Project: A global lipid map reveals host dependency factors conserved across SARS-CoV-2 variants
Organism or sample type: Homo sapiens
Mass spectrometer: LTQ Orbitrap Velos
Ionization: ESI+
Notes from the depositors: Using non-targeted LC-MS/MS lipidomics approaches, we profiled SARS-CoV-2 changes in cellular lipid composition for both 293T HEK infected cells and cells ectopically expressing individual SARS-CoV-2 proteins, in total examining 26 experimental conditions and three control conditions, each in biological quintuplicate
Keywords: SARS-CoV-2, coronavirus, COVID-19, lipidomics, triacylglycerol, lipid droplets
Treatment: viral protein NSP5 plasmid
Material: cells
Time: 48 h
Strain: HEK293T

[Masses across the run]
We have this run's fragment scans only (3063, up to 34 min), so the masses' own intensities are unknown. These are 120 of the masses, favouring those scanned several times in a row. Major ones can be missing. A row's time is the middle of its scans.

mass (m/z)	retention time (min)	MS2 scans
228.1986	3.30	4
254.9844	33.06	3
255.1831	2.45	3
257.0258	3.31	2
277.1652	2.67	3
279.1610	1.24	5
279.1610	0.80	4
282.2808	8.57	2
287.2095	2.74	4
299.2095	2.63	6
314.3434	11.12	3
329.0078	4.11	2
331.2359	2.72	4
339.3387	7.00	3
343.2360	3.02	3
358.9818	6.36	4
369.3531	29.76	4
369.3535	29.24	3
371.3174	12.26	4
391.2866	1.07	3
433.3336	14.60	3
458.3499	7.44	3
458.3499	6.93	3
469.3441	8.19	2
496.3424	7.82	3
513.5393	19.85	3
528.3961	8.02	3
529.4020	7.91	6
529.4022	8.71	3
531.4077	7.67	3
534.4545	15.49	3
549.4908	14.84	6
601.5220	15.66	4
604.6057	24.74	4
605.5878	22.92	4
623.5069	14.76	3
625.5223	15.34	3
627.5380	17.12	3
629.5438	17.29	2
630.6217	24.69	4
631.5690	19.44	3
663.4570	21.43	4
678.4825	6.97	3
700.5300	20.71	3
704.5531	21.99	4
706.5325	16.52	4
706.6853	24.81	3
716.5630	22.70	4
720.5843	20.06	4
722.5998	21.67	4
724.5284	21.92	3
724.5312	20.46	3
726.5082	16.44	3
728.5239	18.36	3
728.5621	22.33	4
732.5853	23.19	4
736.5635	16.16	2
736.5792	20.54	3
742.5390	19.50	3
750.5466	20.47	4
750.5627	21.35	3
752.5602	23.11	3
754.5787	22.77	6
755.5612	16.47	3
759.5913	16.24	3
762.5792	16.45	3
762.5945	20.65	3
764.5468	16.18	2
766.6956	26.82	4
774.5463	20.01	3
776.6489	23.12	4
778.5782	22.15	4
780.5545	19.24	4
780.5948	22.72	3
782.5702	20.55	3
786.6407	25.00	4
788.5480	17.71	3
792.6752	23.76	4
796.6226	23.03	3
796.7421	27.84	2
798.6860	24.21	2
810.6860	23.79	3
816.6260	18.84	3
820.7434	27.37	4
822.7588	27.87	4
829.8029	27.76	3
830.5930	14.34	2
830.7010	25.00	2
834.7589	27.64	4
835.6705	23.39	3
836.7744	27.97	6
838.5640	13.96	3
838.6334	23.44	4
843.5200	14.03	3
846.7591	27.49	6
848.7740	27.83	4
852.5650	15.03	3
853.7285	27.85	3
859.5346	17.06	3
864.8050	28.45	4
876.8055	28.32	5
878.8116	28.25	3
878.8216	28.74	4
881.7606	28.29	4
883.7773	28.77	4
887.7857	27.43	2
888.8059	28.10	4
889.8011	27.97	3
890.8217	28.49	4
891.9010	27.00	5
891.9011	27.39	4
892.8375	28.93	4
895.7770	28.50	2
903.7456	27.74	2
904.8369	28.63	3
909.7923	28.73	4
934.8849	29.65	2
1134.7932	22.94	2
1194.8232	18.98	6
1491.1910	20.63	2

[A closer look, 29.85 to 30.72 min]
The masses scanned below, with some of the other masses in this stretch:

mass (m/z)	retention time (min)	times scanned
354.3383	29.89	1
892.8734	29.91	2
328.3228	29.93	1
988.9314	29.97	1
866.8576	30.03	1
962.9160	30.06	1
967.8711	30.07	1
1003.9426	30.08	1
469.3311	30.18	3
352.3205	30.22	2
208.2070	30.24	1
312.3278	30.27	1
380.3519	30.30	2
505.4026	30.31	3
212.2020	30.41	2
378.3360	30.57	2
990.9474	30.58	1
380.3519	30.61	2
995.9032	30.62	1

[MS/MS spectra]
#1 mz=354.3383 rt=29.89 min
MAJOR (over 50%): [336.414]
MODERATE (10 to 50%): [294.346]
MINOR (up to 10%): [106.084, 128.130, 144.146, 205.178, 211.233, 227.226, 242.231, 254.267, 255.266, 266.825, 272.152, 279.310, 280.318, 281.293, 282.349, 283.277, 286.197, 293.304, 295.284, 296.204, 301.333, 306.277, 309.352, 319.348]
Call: Tentative composition C22H44NO2+. Some main peaks are unassigned, so the spectrum may be mixed.

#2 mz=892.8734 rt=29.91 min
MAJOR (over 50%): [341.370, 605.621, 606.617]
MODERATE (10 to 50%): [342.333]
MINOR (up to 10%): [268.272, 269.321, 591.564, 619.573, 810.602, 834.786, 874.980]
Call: Tentative composition C57H114NO5+. A better scan would help confirm this.

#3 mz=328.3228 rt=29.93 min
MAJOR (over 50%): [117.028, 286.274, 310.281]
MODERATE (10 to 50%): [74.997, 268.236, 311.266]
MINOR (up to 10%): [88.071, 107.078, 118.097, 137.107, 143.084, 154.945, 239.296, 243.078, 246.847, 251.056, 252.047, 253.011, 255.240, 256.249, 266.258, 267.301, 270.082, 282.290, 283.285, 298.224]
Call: Tentative composition C20H42NO2+. Some main peaks are unassigned, so the spectrum may be mixed.

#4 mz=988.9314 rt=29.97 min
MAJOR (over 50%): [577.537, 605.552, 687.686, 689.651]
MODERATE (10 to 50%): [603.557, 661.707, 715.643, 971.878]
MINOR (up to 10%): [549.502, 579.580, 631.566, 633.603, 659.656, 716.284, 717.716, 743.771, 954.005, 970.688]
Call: Assigned ions: 717.716 C48H93O3+, 605.552 C39H73O4+, 603.557 C36H75O6+. Composition C63H122NO6+; not identified further.

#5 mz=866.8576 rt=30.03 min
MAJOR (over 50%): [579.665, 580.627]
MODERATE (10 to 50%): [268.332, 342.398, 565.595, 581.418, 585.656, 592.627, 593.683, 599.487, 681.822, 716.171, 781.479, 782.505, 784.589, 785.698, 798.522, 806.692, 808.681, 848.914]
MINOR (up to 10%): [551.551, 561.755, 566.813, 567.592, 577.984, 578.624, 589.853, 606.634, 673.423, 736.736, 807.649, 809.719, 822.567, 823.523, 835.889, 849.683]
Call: Tentative composition C55H112NO5+. A better scan would help confirm this.

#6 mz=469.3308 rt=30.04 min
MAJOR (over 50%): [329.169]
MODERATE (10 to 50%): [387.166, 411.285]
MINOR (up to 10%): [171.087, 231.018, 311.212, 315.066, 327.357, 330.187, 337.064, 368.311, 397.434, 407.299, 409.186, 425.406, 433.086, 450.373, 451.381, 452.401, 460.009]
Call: Tentative composition C28H46NaO4+. A better scan would help confirm this.

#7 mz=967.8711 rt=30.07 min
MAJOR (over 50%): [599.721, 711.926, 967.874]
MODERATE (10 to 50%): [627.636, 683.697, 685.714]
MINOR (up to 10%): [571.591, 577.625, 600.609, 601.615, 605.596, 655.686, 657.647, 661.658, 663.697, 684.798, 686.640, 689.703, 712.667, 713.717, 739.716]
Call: Composition C61H116NaO6+; not identified further. Another ion of the same compound would help confirm this.

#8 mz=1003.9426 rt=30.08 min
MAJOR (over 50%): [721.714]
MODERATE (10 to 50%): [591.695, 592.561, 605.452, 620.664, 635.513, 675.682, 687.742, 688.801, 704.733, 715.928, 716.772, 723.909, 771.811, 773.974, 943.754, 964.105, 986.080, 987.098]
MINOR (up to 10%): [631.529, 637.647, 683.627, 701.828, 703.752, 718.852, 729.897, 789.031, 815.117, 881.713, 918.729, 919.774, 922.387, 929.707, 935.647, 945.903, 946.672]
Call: Tentative composition C63H123N2O6+. Another ion of the same compound would help confirm this.

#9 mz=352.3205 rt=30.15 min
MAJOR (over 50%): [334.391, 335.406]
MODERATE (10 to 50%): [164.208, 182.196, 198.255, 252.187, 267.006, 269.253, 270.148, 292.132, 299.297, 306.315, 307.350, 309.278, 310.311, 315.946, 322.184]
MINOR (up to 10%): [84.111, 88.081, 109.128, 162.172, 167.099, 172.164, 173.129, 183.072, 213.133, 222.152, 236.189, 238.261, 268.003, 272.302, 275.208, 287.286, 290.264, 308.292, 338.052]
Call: Losses from the precursor: C2H2O to 310.311, CH2O2 to 306.315. Tentative composition C20H43NNaO2+. Another ion of the same compound would help confirm this. Some main peaks are unassigned, so the spectrum may be mixed.

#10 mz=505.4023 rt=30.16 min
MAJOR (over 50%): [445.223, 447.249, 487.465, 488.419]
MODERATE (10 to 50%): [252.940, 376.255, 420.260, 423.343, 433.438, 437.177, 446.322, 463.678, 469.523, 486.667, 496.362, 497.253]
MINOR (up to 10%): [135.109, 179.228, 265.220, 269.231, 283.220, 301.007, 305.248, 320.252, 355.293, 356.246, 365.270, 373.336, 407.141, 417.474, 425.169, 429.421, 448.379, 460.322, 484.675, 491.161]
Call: Tentative composition C30H53N2O4+. A better scan would help confirm this. Some main peaks are unassigned, so the spectrum may be mixed.

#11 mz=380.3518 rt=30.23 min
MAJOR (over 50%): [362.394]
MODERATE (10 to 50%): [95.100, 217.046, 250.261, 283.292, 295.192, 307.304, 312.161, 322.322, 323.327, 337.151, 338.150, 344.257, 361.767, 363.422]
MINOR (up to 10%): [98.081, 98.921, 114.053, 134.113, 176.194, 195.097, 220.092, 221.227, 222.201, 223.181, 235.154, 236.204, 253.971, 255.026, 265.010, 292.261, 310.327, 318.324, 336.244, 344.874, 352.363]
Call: Composition C22H47NNaO2+; not identified further. Another ion of the same compound would help confirm this. Some main peaks are unassigned, so the spectrum may be mixed.

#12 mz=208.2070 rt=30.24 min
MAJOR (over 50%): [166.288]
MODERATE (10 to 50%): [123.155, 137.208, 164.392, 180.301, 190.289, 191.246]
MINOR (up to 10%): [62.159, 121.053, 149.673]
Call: Tentative composition C14H26N+. Some main peaks are unassigned, so the spectrum may be mixed.

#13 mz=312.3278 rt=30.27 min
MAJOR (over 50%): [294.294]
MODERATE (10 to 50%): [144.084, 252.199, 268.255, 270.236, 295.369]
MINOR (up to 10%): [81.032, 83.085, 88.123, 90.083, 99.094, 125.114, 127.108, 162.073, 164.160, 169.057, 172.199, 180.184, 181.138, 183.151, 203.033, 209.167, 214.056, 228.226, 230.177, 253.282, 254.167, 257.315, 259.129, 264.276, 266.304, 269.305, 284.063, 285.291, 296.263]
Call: Tentative composition C20H42NO+. Estimated probability 0.79.

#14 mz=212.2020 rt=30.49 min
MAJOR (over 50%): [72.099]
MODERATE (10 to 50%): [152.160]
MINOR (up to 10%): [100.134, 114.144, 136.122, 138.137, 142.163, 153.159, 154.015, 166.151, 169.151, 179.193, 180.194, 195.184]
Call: Tentative composition C13H26NO+. Some main peaks are unassigned, so the spectrum may be mixed.

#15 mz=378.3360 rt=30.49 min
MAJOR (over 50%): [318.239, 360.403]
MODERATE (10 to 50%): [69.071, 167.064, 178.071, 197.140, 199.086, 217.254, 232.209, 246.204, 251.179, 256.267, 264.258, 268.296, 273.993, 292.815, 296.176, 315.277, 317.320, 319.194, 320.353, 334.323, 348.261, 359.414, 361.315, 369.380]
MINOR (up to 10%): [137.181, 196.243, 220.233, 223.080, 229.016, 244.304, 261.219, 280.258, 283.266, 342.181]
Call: Composition C22H45NNaO2+; not identified further. Another ion of the same compound would help confirm this. Some main peaks are unassigned, so the spectrum may be mixed.

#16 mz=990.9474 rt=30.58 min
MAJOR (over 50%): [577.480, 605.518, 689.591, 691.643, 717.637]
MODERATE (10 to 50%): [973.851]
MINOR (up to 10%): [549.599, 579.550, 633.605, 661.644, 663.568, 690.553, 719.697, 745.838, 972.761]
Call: Tentative composition C63H124NO6+. Some main peaks are unassigned, so the spectrum may be mixed.

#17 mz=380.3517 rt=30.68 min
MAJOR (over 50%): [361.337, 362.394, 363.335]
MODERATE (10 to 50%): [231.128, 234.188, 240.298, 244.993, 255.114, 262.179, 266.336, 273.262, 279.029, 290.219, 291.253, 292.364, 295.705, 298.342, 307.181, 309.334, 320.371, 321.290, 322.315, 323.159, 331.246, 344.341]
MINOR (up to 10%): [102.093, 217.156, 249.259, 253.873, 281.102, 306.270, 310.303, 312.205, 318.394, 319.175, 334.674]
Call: Tentative composition C22H47NNaO2+. Another ion of the same compound would help confirm this. Some main peaks are unassigned, so the spectrum may be mixed.

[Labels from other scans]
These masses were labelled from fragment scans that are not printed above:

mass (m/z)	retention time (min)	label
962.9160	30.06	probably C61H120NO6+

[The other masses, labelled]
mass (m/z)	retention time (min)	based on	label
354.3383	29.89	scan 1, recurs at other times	tentatively C22H44NO2+ (the spectrum may be mixed) (perhaps background, or a peak's tail)
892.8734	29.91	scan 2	tentatively C57H114NO5+
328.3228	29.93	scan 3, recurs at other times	tentatively C20H42NO2+ (the spectrum may be mixed) (perhaps background, or a peak's tail)
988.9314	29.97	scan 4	probably C63H122NO6+
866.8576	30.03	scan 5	tentatively C55H112NO5+
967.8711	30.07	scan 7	probably C61H116NaO6+
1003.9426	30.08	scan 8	tentatively C63H123N2O6+
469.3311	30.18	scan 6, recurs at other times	tentatively C28H46NaO4+ (perhaps background, or a peak's tail)
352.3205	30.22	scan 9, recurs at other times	tentatively C20H43NNaO2+ (the spectrum may be mixed) (perhaps background, or a peak's tail)
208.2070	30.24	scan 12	tentatively C14H26N+ (the spectrum may be mixed)
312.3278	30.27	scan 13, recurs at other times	tentatively C20H42NO+ (perhaps background, or a peak's tail)
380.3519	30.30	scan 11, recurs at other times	probably C22H47NNaO2+ (the spectrum may be mixed) (perhaps background, or a peak's tail)
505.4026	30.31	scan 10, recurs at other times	tentatively C30H53N2O4+ (the spectrum may be mixed) (perhaps background, or a peak's tail)
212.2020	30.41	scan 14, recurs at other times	tentatively C13H26NO+ (the spectrum may be mixed) (perhaps background, or a peak's tail)
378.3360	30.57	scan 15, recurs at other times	probably C22H45NNaO2+ (the spectrum may be mixed) (perhaps background, or a peak's tail)
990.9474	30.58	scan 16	tentatively C63H124NO6+ (the spectrum may be mixed)
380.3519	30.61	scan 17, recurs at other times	tentatively C22H47NNaO2+ (the spectrum may be mixed) (perhaps background, or a peak's tail)
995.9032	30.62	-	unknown